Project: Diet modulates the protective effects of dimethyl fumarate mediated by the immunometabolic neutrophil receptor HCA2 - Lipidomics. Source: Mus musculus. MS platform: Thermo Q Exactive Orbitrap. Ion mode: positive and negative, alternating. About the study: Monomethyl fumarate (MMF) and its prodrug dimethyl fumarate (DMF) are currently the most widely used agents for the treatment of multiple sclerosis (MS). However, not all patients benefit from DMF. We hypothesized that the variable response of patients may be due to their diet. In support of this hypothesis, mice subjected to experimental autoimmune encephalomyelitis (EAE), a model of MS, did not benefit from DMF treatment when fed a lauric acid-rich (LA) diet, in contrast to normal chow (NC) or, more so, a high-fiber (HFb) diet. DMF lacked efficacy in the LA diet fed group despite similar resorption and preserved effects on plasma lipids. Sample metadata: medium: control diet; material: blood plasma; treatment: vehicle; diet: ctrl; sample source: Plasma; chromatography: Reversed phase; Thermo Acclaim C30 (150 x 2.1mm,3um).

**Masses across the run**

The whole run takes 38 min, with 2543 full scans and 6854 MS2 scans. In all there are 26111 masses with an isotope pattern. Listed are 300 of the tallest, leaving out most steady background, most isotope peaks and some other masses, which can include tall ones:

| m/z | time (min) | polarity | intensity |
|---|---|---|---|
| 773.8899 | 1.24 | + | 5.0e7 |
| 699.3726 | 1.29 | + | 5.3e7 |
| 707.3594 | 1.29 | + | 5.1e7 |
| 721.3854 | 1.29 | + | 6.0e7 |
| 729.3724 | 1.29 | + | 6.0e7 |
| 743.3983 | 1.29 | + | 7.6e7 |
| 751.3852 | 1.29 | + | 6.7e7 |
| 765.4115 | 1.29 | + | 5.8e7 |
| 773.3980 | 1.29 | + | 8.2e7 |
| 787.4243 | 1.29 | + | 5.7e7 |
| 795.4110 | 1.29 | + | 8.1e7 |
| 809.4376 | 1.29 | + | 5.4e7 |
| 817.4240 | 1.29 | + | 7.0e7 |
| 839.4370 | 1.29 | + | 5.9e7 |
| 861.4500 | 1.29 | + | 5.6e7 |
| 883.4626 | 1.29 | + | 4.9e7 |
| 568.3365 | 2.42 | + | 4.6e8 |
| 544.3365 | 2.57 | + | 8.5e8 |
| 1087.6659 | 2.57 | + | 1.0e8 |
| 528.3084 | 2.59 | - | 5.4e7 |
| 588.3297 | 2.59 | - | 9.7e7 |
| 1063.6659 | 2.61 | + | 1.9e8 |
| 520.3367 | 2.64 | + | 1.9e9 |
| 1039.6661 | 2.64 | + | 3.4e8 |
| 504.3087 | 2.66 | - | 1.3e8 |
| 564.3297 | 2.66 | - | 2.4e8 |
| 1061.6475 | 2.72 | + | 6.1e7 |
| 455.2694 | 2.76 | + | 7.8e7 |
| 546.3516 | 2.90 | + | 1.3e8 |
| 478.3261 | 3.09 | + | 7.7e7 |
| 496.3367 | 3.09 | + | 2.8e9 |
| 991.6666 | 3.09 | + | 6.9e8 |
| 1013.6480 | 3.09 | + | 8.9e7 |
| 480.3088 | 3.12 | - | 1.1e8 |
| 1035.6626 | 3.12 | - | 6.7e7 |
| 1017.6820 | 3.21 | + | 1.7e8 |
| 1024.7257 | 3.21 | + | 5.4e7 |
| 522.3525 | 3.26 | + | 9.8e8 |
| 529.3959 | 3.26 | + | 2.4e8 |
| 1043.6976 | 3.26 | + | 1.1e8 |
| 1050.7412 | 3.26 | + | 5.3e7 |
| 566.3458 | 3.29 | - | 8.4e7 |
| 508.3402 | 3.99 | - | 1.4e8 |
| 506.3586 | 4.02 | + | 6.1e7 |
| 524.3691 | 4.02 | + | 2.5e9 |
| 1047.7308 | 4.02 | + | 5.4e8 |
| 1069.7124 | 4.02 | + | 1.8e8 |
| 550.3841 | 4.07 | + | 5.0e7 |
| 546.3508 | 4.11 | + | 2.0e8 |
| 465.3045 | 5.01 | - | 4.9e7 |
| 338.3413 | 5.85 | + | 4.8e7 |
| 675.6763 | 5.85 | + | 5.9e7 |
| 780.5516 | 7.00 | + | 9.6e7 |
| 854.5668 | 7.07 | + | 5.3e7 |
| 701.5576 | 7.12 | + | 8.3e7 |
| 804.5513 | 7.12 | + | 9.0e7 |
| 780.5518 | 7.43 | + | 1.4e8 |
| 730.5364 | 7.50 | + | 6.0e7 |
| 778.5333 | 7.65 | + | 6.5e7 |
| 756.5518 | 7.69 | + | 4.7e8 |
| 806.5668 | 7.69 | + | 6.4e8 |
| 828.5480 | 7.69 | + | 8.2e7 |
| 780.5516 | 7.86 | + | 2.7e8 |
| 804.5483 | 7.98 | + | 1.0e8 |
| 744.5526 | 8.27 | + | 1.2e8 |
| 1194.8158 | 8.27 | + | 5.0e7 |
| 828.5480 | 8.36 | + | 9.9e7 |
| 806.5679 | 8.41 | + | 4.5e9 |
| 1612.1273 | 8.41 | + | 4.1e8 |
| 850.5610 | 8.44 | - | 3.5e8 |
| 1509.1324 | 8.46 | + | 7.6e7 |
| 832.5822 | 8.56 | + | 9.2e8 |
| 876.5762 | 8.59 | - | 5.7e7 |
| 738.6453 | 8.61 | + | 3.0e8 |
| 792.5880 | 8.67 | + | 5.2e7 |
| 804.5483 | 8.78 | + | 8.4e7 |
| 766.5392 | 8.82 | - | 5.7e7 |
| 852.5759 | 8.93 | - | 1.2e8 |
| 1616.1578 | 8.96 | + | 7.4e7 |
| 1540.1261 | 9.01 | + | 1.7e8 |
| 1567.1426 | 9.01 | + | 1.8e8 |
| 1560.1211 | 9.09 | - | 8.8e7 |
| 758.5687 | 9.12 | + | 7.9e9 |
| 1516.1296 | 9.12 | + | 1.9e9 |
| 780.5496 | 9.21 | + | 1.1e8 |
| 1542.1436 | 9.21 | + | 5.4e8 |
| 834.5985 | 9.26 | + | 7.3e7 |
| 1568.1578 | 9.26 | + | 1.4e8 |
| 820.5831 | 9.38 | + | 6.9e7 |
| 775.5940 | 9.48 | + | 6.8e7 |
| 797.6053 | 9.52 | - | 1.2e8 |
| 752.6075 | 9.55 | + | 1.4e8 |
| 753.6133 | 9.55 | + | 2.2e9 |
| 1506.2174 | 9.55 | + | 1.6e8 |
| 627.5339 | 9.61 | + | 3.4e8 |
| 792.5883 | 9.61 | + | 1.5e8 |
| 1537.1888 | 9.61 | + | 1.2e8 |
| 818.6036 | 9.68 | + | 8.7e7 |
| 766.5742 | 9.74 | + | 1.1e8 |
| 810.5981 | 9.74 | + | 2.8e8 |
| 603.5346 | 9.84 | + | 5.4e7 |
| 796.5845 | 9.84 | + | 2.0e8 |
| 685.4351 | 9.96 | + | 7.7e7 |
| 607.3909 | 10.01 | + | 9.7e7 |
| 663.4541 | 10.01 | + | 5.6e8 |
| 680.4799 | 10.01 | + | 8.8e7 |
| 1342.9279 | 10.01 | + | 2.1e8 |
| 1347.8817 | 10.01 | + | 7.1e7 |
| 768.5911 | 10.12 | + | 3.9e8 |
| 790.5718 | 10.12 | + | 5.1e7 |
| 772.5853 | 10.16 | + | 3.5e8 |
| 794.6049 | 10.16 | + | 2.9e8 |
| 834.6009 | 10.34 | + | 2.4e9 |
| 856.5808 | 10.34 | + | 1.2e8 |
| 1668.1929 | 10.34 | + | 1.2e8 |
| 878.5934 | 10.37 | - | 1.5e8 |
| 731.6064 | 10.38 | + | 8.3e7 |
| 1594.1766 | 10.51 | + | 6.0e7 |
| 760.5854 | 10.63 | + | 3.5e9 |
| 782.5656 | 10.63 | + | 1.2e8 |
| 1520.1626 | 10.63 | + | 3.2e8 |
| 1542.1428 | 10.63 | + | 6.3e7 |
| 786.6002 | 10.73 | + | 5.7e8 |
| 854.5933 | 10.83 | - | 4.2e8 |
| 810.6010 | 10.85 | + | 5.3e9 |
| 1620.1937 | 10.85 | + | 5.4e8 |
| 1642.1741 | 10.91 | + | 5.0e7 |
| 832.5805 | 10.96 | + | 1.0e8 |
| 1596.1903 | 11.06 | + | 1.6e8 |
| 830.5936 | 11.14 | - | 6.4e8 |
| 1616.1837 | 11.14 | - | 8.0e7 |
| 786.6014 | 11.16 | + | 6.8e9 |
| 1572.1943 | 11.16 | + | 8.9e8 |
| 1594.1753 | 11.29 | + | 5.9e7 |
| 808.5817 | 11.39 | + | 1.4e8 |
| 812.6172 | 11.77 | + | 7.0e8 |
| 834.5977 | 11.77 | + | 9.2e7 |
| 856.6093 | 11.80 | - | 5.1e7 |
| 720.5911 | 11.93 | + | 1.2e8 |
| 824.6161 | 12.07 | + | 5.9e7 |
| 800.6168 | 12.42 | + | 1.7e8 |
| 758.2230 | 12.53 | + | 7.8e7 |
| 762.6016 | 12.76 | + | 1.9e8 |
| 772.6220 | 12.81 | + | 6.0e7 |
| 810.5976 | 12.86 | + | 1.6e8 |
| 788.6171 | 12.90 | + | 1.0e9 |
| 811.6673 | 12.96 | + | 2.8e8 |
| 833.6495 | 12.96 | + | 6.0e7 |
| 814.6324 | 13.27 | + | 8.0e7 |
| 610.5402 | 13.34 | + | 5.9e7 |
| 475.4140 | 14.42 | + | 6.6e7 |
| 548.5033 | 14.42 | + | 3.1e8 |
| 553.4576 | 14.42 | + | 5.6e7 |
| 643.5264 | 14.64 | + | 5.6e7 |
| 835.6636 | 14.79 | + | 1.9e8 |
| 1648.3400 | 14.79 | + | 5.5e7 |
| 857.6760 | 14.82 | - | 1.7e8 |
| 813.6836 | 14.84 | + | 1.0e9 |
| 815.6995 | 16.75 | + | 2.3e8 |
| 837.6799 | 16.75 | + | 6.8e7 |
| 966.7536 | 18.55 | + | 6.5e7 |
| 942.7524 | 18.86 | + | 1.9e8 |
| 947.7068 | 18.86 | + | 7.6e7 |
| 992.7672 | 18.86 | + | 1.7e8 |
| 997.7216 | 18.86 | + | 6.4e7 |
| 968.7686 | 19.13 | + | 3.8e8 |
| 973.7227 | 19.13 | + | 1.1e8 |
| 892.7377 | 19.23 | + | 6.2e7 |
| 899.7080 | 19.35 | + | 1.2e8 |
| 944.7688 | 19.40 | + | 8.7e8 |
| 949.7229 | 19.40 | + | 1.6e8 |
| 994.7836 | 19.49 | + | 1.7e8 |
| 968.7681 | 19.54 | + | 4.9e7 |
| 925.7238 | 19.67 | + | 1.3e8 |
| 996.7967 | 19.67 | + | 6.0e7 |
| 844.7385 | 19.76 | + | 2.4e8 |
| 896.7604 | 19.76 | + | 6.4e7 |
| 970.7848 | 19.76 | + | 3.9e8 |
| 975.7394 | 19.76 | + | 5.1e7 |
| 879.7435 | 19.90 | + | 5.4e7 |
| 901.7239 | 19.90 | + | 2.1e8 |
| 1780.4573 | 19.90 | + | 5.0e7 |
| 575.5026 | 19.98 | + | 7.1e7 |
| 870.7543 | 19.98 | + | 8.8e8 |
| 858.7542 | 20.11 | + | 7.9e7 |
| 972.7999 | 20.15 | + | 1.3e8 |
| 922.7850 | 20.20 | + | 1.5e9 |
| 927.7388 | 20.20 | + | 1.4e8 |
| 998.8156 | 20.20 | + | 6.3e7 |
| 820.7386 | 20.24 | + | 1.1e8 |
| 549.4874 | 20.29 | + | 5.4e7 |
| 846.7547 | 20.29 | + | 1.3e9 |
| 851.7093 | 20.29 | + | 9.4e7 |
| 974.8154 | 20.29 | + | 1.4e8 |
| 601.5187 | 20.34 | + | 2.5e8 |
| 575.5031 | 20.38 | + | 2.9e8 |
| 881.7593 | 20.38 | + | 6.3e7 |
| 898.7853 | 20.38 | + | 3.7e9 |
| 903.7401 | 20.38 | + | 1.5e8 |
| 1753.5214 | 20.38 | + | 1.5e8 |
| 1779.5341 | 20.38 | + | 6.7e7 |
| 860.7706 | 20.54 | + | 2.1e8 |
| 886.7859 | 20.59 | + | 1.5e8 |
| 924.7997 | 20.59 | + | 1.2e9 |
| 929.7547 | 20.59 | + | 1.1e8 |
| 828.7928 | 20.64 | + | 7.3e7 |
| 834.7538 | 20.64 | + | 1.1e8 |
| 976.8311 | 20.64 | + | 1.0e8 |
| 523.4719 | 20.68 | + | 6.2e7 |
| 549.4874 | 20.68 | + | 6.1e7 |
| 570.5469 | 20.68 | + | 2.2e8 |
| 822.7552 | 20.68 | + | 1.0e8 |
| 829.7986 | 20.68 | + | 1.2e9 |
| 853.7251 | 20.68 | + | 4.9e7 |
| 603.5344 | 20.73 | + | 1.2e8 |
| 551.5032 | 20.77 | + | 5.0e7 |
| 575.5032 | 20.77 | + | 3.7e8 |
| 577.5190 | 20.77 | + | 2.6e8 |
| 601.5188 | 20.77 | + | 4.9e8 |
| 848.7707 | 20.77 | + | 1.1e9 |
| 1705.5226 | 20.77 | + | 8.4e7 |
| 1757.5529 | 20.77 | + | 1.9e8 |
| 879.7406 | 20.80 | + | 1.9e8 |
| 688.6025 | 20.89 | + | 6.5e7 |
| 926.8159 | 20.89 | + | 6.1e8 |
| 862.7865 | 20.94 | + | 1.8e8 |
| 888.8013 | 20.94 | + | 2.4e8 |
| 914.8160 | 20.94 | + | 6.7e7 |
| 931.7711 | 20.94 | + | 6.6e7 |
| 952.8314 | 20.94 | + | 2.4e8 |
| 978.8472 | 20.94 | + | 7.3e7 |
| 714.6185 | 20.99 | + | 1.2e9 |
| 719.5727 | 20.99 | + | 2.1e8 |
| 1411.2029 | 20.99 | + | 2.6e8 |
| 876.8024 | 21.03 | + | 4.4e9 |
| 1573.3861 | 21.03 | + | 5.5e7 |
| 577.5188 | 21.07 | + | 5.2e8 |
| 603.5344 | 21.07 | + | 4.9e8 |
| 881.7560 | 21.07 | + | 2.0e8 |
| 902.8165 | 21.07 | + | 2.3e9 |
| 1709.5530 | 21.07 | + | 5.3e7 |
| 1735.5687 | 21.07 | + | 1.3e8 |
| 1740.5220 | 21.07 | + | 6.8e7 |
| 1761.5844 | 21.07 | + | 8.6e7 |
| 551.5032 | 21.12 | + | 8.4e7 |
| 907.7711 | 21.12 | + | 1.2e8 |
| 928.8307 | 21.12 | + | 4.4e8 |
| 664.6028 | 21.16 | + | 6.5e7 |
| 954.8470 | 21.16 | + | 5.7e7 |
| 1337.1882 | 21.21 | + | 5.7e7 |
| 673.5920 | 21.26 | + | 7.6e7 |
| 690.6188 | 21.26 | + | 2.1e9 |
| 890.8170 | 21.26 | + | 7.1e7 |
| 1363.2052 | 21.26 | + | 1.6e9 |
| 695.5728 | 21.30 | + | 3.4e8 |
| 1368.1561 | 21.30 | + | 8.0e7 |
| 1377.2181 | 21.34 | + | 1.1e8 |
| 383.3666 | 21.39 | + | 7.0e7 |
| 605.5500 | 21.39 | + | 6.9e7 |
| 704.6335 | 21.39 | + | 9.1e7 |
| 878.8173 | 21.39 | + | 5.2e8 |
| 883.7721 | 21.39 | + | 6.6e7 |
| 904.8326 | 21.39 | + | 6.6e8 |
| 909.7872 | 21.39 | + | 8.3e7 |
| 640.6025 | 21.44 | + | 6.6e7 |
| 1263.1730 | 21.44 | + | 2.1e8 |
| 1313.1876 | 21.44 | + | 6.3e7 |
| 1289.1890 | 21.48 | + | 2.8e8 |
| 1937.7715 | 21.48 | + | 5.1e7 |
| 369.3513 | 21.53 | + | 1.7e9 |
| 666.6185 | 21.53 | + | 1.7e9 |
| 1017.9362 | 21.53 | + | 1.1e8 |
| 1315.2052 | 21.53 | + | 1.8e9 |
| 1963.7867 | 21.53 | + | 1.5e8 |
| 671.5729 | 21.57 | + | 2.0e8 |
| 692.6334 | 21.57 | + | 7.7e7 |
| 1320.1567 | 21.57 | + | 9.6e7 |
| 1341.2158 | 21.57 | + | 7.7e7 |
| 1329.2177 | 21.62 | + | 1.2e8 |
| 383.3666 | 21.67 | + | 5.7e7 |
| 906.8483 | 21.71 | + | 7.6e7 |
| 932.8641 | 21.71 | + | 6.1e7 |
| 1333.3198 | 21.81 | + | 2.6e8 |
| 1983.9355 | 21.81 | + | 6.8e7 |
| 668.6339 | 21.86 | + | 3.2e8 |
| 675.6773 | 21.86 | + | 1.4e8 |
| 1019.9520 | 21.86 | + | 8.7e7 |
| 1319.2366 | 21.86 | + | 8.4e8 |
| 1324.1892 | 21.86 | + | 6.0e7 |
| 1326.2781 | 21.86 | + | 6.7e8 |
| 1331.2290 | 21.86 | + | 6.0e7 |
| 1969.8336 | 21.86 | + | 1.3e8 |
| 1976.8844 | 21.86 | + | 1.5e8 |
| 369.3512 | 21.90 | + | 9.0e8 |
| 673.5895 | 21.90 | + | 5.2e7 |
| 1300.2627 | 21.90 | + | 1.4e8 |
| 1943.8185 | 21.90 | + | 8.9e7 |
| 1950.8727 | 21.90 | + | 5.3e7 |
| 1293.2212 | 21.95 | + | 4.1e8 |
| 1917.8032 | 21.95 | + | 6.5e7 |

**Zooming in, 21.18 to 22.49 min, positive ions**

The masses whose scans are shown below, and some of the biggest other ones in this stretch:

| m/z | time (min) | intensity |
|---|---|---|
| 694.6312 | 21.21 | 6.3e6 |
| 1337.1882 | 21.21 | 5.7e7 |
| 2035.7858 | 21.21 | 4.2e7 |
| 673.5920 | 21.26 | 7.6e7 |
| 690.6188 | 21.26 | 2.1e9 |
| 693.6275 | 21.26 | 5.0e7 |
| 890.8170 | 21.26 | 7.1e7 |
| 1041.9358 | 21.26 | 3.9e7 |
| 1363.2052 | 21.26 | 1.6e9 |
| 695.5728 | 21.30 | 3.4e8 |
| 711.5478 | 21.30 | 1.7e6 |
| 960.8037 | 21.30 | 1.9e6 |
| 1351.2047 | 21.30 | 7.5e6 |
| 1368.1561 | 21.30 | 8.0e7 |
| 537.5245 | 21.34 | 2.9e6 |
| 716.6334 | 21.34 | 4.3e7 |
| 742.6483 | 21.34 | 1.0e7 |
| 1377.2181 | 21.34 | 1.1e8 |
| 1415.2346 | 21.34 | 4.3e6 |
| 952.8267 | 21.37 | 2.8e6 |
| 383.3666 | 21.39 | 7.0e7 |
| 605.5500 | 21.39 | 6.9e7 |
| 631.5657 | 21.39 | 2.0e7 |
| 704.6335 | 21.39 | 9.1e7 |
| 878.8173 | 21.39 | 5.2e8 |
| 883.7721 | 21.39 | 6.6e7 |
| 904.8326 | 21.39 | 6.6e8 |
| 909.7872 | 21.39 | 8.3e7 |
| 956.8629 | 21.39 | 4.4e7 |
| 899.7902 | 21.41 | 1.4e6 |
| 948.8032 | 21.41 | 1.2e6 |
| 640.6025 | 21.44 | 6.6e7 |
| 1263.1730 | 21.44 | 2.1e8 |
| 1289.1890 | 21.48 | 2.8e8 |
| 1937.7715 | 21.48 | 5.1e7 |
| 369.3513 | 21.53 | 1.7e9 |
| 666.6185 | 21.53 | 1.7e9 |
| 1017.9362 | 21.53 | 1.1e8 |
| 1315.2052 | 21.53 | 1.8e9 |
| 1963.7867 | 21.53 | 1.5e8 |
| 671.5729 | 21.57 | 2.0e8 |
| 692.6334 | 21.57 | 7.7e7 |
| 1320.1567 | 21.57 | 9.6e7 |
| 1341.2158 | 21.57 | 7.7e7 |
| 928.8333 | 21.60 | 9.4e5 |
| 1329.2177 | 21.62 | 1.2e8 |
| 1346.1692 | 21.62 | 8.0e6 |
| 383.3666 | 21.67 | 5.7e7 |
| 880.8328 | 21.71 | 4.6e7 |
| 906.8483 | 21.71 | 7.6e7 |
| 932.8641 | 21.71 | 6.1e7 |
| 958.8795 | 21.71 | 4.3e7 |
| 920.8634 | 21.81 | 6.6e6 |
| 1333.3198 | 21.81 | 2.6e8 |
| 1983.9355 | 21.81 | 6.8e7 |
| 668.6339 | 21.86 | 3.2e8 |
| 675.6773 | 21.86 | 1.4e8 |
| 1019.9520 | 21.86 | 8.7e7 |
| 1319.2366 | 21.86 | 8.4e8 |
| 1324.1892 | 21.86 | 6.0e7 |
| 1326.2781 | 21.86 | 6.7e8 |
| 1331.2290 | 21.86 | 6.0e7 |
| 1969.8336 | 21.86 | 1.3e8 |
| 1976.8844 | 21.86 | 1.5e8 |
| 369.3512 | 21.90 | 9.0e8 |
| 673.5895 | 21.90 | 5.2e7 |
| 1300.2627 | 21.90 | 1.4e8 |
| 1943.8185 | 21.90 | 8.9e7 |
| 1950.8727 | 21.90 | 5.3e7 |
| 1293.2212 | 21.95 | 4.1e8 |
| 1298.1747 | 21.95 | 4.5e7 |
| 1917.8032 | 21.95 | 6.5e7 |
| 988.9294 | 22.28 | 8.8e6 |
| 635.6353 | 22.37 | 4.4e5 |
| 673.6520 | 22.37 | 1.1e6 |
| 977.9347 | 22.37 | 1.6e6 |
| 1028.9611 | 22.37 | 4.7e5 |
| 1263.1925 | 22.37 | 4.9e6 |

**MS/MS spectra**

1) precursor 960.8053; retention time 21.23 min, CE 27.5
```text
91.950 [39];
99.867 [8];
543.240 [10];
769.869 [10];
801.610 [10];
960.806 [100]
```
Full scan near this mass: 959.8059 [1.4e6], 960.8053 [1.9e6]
Tentative composition C61H108NaO6+. The selected precursor is its M+1 isotope peak.

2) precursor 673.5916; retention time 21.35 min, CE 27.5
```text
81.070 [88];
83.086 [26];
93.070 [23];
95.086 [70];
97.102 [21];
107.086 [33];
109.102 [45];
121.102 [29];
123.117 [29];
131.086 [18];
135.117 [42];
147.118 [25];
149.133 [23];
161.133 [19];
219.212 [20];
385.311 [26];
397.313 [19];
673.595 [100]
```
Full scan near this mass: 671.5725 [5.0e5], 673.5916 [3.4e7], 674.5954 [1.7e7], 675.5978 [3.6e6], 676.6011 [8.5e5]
Likely the lipid CE 20:4 (C47H76O2, [M+H]+). (p = 0.82).
Peak formulas, by exact mass:
  673.595 precursor
  397.313 C27H41O2+
  385.311 C26H41O2+
  219.212 C16H27+
  161.133 C12H17+
  149.133 C11H17+
  147.118 C11H15+
  135.117 C10H15+
  131.086 C10H11+
  123.117 C9H15+
  121.102 C9H13+
  109.102 C8H13+
  107.086 C8H11+
  97.102 C7H13+
  95.086 C7H11+
  93.070 C7H9+
  83.086 C6H11+
  81.070 C6H9+

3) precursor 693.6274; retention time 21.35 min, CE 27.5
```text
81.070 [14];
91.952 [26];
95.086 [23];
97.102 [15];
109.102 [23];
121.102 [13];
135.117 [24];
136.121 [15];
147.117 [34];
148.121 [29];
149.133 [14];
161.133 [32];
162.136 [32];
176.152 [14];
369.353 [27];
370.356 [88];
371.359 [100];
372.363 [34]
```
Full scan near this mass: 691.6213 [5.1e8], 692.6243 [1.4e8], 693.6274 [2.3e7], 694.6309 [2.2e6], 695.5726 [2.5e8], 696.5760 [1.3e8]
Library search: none. No formula scored well. Fragments with one fitting formula: 161.133 C12H17+, 149.133 C11H17+, 147.117 C11H15+, 135.117 C10H15+, 121.102 C9H13+, 109.102 C8H13+, 97.102 C7H13+, 95.086 C7H11+, 81.070 C6H9+.

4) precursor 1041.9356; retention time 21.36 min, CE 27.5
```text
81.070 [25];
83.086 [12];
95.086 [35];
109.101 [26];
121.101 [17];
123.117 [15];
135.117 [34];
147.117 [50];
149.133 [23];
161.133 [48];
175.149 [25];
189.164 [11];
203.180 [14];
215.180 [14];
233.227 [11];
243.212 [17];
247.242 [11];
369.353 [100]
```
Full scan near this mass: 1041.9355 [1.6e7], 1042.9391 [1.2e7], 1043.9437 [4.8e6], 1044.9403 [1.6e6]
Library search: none. No formula scored well. Fragments with one fitting formula: 161.133 C12H17+, 149.133 C11H17+, 147.117 C11H15+, 135.117 C10H15+, 123.117 C9H15+, 121.101 C9H13+, 109.101 C8H13+, 95.086 C7H11+, 83.086 C6H11+, 81.070 C6H9+.

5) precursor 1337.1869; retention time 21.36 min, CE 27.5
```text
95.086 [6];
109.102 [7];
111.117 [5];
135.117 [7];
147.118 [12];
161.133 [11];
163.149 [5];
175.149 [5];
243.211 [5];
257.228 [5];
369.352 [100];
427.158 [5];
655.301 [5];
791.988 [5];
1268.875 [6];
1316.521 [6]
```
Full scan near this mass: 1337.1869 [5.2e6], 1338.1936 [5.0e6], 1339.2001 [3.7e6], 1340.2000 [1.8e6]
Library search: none. No formula scored well. Fragments with one fitting formula: 163.149 C12H19+, 161.133 C12H17+, 147.118 C11H15+, 135.117 C10H15+, 111.117 C8H15+, 109.102 C8H13+, 95.086 C7H11+.

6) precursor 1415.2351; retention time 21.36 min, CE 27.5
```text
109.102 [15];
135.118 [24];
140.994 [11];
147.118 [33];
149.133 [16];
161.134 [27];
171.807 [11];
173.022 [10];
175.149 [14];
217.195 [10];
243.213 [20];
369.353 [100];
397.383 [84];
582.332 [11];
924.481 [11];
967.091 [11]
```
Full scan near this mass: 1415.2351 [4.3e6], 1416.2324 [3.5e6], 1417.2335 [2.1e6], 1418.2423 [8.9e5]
A weak lead: CE 22:5, C49H78O2, [2M+NH4]+. Another ion of the same compound would help confirm this. (p = 0.57).
Peak formulas, by exact mass:
  397.383 C29H49+
  369.353 C27H45+
  243.213 C18H27+
  217.195 C16H25+
  175.149 C13H19+
  161.134 C12H17+
  149.133 C11H17+
  147.118 C11H15+
  135.118 C10H15+
  109.102 C8H13+

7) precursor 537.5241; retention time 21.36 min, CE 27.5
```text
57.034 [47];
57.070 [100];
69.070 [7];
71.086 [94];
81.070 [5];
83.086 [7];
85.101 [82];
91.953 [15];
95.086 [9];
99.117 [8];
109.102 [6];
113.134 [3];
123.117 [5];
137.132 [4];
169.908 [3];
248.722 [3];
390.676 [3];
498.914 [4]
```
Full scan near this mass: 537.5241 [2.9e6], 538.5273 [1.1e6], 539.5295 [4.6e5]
Tentative composition C35H69O3+. (p = 0.60).
Peak formulas, by exact mass:
  123.117 C9H15+
  109.102 C8H13+
  99.117 C7H15+
  95.086 C7H11+
  85.101 C6H13+
  83.086 C6H11+
  81.070 C6H9+
  71.086 C5H11+
  69.070 C5H9+
  57.070 C4H9+
  57.034 C3H5O+

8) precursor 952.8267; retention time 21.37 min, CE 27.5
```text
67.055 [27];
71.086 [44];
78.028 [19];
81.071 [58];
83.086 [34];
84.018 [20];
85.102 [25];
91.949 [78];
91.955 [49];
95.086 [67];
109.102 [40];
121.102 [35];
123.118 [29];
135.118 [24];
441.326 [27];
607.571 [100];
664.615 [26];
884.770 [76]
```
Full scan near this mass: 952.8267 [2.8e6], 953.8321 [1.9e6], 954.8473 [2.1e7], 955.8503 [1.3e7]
Tentative composition C61H110NO6+. (p = 0.69).
Peak formulas, by exact mass:
  884.770 C56H102NO6+
  664.615 C46H80O2+•
  441.326 C28H43NO3+•
  135.118 C10H15+
  123.118 C9H15+
  121.102 C9H13+
  109.102 C8H13+
  95.086 C7H11+
  85.102 C6H13+
  83.086 C6H11+
  81.071 C6H9+
  71.086 C5H11+
  67.055 C5H7+

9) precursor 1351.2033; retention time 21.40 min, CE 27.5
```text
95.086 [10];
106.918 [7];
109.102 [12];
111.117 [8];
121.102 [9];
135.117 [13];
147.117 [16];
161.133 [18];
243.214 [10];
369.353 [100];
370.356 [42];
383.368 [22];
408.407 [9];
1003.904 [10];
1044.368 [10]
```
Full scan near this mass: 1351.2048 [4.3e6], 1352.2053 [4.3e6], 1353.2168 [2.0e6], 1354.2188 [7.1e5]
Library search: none. No formula scored well. Fragments with one fitting formula: 161.133 C12H17+, 147.117 C11H15+, 135.117 C10H15+, 121.102 C9H13+, 111.117 C8H15+, 109.102 C8H13+, 95.086 C7H11+.

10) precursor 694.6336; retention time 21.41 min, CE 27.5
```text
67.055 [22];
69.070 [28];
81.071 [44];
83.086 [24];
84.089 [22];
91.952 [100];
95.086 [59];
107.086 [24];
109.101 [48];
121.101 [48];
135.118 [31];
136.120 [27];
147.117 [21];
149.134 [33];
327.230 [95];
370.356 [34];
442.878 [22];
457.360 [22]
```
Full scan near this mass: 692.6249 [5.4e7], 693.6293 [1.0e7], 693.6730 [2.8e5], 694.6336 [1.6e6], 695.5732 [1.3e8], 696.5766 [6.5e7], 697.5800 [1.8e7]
Tentative composition C43H84NO5+. (p = 0.51).
Peak formulas, by exact mass:
  149.134 C11H17+
  147.117 C11H15+
  135.118 C10H15+
  121.101 C9H13+
  109.101 C8H13+
  107.086 C8H11+
  95.086 C7H11+
  83.086 C6H11+
  81.071 C6H9+
  69.070 C5H9+
  67.055 C5H7+

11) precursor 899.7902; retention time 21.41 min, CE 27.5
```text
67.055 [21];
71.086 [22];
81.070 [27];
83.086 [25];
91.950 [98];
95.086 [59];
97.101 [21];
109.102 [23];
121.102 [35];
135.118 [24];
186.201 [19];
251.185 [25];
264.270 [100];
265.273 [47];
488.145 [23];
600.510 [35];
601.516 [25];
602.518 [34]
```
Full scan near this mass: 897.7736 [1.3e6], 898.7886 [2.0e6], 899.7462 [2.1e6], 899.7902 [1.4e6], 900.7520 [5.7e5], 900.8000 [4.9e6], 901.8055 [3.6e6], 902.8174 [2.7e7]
Tentative composition C57H104NO6+. The selected precursor is its M+1 isotope peak. (p = 0.75) The spectrum may be mixed.

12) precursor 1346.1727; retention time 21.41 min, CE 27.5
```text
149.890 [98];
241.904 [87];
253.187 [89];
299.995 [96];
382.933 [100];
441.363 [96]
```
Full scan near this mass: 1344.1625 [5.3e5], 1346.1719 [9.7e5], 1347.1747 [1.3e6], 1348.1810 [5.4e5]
Tentative composition C94H153O4+. Another ion of the same compound would help confirm this. Some main peaks are unassigned, so the spectrum may be mixed.

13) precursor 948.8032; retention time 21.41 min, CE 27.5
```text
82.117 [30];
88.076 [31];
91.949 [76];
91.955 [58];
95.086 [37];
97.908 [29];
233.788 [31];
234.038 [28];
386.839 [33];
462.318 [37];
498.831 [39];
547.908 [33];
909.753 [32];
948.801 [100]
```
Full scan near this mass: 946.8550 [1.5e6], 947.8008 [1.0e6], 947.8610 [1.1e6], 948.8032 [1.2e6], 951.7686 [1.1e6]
The ion is C59H107NNaO6+. Another ion of the same compound would help confirm this. Some main peaks are unassigned, so the spectrum may be mixed.

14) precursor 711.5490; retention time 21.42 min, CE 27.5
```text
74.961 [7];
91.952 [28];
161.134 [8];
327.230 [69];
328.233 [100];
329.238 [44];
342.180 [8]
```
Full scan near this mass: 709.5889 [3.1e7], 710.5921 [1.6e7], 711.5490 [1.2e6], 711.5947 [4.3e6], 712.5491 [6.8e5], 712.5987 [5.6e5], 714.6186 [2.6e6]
Comes out with scan 2, and together they fit one molecule, C47H76O2, as [M+H]+ there and [M+K]+ here. The ion is then C47H76KO2+.

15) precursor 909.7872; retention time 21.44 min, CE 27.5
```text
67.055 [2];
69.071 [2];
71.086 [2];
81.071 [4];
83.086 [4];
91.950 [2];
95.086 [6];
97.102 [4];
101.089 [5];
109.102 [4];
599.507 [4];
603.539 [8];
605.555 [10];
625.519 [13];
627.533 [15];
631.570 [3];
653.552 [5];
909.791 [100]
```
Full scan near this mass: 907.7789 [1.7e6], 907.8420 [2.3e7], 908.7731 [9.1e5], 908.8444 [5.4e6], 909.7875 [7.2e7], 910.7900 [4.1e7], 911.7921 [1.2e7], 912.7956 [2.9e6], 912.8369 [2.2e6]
Tentative composition C57H106NaO6+.
Peak formulas, by exact mass:
  909.791 precursor
  653.552 C41H74NaO4+
  625.519 C39H70NaO4+
  605.555 C39H73O4+
  109.102 C8H13+
  97.102 C7H13+
  95.086 C7H11+
  83.086 C6H11+
  81.071 C6H9+
  71.086 C5H11+
  69.071 C5H9+
  67.055 C5H7+

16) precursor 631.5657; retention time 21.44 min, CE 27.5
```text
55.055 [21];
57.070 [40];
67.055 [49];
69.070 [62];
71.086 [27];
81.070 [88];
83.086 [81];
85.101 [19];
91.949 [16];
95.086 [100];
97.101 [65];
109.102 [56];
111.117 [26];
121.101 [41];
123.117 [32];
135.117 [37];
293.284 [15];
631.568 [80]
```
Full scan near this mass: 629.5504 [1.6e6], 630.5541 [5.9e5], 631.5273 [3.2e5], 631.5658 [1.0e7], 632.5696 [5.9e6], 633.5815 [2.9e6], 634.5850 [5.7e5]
The ion is C41H75O4+. (p = 0.95). Class: Glycerolipids.
Peak formulas, by exact mass:
  631.568 precursor
  293.284 C20H37O+
  135.117 C10H15+
  123.117 C9H15+
  121.101 C9H13+
  111.117 C8H15+
  109.102 C8H13+
  97.101 C7H13+
  95.086 C7H11+
  85.101 C6H13+
  83.086 C6H11+
  81.070 C6H9+
  71.086 C5H11+
  69.070 C5H9+
  67.055 C5H7+
  57.070 C4H9+
  55.055 C4H7+

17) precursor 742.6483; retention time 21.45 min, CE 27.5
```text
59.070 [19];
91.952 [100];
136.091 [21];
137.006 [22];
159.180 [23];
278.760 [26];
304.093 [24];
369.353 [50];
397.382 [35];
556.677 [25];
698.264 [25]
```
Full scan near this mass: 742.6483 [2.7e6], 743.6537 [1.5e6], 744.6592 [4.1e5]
CE 24:6, C51H80O2, [M+NH4]+; cholesteryl ester by its class-specific fragments. The chain is known only by its carbons and double bonds.
Peak formulas, by exact mass:
  397.382 C29H49+
  369.353 C27H45+

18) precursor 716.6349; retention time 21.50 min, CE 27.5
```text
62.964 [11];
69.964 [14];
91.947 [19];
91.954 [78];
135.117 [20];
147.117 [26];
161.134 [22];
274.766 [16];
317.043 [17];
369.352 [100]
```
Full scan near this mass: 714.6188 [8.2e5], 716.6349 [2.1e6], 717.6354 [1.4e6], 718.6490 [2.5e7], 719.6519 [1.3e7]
Elutes with scan 6, and the two masses fit one molecule, C49H78O2, as [2M+NH4]+ there and [M+NH4]+ here. Lipid: CE 22:5 (C49H78O2, [M+NH4]+). Double-bond position and branching are not determined.
Peak formulas, by exact mass:
  369.352 C27H45+
  161.134 C12H17+
  147.117 C11H15+
  135.117 C10H15+

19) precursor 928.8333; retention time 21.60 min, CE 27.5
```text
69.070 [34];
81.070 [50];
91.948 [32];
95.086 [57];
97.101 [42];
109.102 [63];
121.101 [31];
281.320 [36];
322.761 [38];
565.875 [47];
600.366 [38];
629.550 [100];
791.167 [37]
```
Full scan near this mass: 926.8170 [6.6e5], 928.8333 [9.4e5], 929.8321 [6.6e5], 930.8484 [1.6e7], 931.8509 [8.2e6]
Tentative composition C59H110NO6+.
Peak formulas, by exact mass:
  629.550 C41H73O4+
  281.320 C20H41+
  121.101 C9H13+
  109.102 C8H13+
  97.101 C7H13+
  95.086 C7H11+
  81.070 C6H9+
  69.070 C5H9+

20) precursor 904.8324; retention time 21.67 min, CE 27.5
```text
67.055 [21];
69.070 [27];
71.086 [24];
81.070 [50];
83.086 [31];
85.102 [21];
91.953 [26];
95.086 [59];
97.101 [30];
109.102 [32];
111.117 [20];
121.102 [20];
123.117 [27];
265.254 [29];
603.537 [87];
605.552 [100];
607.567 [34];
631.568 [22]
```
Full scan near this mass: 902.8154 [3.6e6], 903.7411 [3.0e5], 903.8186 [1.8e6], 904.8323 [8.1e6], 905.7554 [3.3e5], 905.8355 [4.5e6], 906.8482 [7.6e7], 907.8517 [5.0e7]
Lipid: TG 54:2 (C57H106O6, [M+NH4]+). Sum composition; the individual chains are not resolved.
Peak formulas, by exact mass:
  631.568 C41H75O4+
  607.567 C39H75O4+
  605.552 C39H73O4+
  603.537 C39H71O4+
  265.254 C18H33O+
  123.117 C9H15+
  121.102 C9H13+
  111.117 C8H15+
  109.102 C8H13+
  97.101 C7H13+
  95.086 C7H11+
  85.102 C6H13+
  83.086 C6H11+
  81.070 C6H9+
  71.086 C5H11+
  69.070 C5H9+
  67.055 C5H7+

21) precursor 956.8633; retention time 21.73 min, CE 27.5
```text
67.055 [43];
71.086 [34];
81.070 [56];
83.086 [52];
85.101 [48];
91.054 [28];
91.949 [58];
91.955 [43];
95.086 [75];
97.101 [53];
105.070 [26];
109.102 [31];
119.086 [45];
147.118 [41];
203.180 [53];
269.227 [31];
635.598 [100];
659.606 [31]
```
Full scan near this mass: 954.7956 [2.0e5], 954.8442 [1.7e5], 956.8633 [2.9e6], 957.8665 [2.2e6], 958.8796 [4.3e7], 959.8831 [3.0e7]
The ion is C61H114NO6+. (p = 0.98). Class: Glycerolipids.
Peak formulas, by exact mass:
  635.598 C41H79O4+
  269.227 C20H29+
  203.180 C15H23+
  147.118 C11H15+
  119.086 C9H11+
  109.102 C8H13+
  105.070 C8H9+
  97.101 C7H13+
  95.086 C7H11+
  91.054 C7H7+
  85.101 C6H13+
  83.086 C6H11+
  81.070 C6H9+
  71.086 C5H11+
  67.055 C5H7+

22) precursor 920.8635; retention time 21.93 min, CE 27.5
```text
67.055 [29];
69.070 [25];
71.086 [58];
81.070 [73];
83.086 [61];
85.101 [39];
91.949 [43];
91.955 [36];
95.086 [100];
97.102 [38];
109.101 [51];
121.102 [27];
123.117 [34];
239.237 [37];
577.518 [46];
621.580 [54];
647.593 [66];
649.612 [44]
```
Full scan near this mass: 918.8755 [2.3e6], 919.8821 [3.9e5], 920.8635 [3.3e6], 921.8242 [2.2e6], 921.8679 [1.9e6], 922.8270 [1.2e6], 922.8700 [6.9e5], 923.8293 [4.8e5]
Lipid: TG 55:1 (C58H110O6, [M+NH4]+). Only the total of carbons and double bonds is known.
Peak formulas, by exact mass:
  649.612 C42H81O4+
  621.580 C40H77O4+
  577.518 C37H69O4+
  239.237 C16H31O+
  123.117 C9H15+
  121.102 C9H13+
  109.101 C8H13+
  97.102 C7H13+
  95.086 C7H11+
  85.101 C6H13+
  83.086 C6H11+
  81.070 C6H9+
  71.086 C5H11+
  69.070 C5H9+
  67.055 C5H7+

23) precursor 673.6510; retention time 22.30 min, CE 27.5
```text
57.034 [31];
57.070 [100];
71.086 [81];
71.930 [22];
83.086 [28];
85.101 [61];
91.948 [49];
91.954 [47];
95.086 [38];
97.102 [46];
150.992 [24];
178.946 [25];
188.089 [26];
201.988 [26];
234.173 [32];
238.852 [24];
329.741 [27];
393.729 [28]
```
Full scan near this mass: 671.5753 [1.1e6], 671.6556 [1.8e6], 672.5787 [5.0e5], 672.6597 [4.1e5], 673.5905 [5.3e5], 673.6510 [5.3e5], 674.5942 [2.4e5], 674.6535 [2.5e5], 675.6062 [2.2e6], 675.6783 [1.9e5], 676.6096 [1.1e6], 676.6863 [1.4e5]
Tentative composition C45H85O3+. The spectrum may be mixed.
Peak formulas, by exact mass:
  97.102 C7H13+
  95.086 C7H11+
  85.101 C6H13+
  83.086 C6H11+
  71.086 C5H11+
  57.070 C4H9+
  57.034 C3H5O+

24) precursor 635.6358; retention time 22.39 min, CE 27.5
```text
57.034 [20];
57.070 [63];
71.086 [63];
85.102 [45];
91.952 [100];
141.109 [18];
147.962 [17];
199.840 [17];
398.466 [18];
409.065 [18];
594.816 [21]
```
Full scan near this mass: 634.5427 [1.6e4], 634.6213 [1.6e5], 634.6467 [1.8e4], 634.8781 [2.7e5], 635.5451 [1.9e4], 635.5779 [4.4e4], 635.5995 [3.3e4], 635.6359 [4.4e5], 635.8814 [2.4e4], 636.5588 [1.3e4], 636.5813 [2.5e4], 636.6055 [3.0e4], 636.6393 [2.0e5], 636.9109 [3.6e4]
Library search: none. No formula scored well. Fragments with one fitting formula: 85.102 C6H13+, 71.086 C5H11+, 57.070 C4H9+, 57.034 C3H5O+.

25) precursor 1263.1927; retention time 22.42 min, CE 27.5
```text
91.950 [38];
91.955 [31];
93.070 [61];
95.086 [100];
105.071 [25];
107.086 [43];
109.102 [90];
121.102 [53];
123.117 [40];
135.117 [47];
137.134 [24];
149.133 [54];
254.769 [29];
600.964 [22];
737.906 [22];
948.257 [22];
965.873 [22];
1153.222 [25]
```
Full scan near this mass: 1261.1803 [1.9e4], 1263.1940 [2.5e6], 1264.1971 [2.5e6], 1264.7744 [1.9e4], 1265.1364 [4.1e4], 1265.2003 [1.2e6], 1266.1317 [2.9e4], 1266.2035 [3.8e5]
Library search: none. No formula scored well. Fragments with one fitting formula: 149.133 C11H17+, 137.134 C10H17+, 135.117 C10H15+, 123.117 C9H15+, 121.102 C9H13+, 109.102 C8H13+, 107.086 C8H11+, 105.071 C8H9+, 95.086 C7H11+, 93.070 C7H9+.

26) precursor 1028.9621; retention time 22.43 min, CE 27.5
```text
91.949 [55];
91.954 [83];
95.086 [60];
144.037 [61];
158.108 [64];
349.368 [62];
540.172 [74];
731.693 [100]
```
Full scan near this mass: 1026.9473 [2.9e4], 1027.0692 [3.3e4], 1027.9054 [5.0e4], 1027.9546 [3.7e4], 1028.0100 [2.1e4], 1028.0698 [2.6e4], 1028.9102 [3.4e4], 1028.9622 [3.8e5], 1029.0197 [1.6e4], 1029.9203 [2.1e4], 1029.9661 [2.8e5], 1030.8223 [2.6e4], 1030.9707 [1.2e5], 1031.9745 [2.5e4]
Tentative composition C66H126NO6+. This scan alone may not settle the call.

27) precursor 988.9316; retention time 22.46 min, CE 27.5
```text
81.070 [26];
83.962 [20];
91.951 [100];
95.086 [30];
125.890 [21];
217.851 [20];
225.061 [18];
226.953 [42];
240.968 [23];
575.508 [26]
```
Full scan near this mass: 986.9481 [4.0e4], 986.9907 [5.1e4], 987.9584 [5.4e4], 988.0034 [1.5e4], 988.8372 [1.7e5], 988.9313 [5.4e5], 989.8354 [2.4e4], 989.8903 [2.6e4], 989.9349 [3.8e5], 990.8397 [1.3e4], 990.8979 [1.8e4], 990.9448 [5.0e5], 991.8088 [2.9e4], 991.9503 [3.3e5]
The ion is C63H122NO6+. This scan alone may not settle the call. Some main peaks are unassigned, so the spectrum may be mixed.

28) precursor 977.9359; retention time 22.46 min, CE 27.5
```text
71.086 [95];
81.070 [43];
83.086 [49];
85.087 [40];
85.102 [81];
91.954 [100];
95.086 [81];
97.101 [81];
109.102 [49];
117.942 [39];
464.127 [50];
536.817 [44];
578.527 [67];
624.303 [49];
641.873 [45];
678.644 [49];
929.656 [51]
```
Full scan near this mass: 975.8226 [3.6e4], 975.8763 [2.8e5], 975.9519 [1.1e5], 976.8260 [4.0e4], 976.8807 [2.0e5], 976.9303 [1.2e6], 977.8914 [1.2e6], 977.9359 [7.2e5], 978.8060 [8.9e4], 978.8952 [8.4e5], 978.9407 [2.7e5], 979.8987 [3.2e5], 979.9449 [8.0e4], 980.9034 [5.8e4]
Tentative composition C62H122NO6+. (p = 0.88) Class: Glycerolipids. The selected precursor is its M+1 isotope peak. The spectrum may be mixed.

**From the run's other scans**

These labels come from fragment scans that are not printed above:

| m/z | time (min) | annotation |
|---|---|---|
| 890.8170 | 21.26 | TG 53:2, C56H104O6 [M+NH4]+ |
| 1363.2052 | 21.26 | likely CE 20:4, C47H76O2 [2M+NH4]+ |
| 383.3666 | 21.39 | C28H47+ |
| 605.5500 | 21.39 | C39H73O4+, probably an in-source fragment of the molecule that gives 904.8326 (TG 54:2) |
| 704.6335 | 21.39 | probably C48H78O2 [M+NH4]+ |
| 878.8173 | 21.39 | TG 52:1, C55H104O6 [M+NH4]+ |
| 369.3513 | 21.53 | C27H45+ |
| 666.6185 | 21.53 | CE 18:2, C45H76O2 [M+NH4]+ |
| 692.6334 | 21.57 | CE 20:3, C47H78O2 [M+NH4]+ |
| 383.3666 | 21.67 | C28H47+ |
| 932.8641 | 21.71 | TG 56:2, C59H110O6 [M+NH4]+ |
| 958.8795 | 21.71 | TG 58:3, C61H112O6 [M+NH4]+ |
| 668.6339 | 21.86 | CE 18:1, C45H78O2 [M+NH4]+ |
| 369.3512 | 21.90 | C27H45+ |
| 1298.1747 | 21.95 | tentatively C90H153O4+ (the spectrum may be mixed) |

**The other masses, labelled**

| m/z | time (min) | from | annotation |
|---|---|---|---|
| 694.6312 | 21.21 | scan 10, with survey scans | probably an isotope peak of 690.6188, and not the ion that its scan alone suggests |
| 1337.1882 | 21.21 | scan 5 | unassigned |
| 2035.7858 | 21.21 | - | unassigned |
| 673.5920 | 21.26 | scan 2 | likely CE 20:4, C47H76O2 [M+H]+ |
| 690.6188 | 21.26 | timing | probably [M+NH4]+ of the molecule that gives 673.5920 (likely CE 20:4) |
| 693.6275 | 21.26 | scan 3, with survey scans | probably an isotope peak of 690.6188 |
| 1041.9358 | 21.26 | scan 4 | unassigned |
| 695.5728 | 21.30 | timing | probably [M+Na]+ of the molecule that gives 673.5920 (likely CE 20:4) |
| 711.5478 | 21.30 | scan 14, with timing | probably [M+K]+ of the molecule that gives 673.5920 (likely CE 20:4) |
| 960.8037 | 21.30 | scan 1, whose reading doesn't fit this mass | unassigned |
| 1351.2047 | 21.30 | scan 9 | unassigned |
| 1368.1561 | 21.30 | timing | probably [2M+Na]+ of the molecule that gives 1363.2052 (likely CE 20:4) |
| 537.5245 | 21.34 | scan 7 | tentatively C35H69O3+ |
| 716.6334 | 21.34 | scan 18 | CE 22:5, C49H78O2 [M+NH4]+ |
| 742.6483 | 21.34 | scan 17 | CE 24:6, C51H80O2 [M+NH4]+ |
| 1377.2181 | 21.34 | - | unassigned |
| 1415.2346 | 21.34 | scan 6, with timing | probably [2M+NH4]+ of the molecule that gives 716.6334 (CE 22:5) |
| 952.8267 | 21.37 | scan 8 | tentatively C61H110NO6+ |
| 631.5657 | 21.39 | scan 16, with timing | C41H75O4+, probably an in-source fragment of the molecule that gives 904.8326 (TG 54:2) |
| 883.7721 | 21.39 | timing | probably [M+Na]+ of the molecule that gives 878.8173 (TG 52:1) |
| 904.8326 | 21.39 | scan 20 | TG 54:2, C57H106O6 [M+NH4]+ |
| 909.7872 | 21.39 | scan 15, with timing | probably [M+Na]+ of the molecule that gives 904.8326 (TG 54:2) |
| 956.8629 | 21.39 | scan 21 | C61H114NO6+ |
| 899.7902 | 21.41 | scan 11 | perhaps an isotope peak of C57H104NO6+ |
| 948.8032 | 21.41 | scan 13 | probably C59H107NNaO6+ (the spectrum may be mixed) |
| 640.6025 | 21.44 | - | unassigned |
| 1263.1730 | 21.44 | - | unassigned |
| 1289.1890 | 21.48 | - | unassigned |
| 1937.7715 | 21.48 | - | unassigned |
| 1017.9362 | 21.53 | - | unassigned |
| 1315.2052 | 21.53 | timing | probably [2M+NH4]+ of the molecule that gives 666.6185 (CE 18:2) |
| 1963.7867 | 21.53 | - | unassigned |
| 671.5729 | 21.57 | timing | probably [M+Na]+ of the molecule that gives 666.6185 (CE 18:2) |
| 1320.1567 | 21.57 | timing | probably [2M+Na]+ of the molecule that gives 666.6185 (CE 18:2) |
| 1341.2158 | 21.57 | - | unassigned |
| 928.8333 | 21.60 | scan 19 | tentatively C59H110NO6+ |
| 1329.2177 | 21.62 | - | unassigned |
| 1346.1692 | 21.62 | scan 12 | tentatively C94H153O4+ (the spectrum may be mixed) |
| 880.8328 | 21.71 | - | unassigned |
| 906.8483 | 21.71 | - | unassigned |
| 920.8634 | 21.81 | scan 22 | TG 55:1, C58H110O6 [M+NH4]+ |
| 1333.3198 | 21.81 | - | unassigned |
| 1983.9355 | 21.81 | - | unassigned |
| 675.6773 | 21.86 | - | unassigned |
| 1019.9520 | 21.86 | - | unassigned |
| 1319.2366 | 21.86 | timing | probably [2M+NH4]+ of the molecule that gives 668.6339 (CE 18:1) |
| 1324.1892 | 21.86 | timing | probably [2M+Na]+ of the molecule that gives 668.6339 (CE 18:1) |
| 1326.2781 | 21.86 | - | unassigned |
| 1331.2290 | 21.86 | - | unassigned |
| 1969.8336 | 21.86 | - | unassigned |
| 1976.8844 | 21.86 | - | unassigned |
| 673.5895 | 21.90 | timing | probably [M+Na]+ of the molecule that gives 668.6339 (CE 18:1) |
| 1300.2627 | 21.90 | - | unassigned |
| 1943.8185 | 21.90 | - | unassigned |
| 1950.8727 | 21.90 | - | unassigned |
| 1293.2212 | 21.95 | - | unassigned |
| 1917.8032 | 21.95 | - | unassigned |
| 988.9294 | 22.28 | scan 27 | probably C63H122NO6+ (the spectrum may be mixed) |
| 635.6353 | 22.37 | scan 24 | unassigned |
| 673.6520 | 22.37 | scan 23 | tentatively C45H85O3+ (the spectrum may be mixed) |
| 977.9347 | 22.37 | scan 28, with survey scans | probably an isotope peak of 976.9295 |
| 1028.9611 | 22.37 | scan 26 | tentatively C66H126NO6+ |
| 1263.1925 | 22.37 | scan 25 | unassigned |

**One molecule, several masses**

- At 21.26 min, 4 masses probably come from one molecule, likely CE 20:4 (C47H76O2): 673.5920 [M+H]+, 695.5728 [M+Na]+, 690.6188 [M+NH4]+ and 711.5478 [M+K]+.
- At 21.26 min, 2 masses probably come from one molecule, likely CE 20:4 (C47H76O2): 1363.2052 [2M+NH4]+ and 1368.1561 [2M+Na]+.
- At 21.34 min, 2 masses probably come from one molecule, CE 22:5 (C49H78O2): 716.6334 [M+NH4]+ and 1415.2346 [2M+NH4]+.
- At 21.39 min, 4 masses probably come from one molecule, TG 54:2 (C57H106O6): 904.8326 [M+NH4]+, 909.7872 [M+Na]+, 605.5500 fragment and 631.5657 fragment.
- At 21.39 min, 2 masses probably come from one molecule, TG 52:1 (C55H104O6): 878.8173 [M+NH4]+ and 883.7721 [M+Na]+.
- At 21.53 min, 4 masses probably come from one molecule, CE 18:2 (C45H76O2): 666.6185 [M+NH4]+, 671.5729 [M+Na]+, 1320.1567 [2M+Na]+ and 1315.2052 [2M+NH4]+.
- At 21.86 min, 4 masses probably come from one molecule, CE 18:1 (C45H78O2): 668.6339 [M+NH4]+, 673.5895 [M+Na]+, 1324.1892 [2M+Na]+ and 1319.2366 [2M+NH4]+.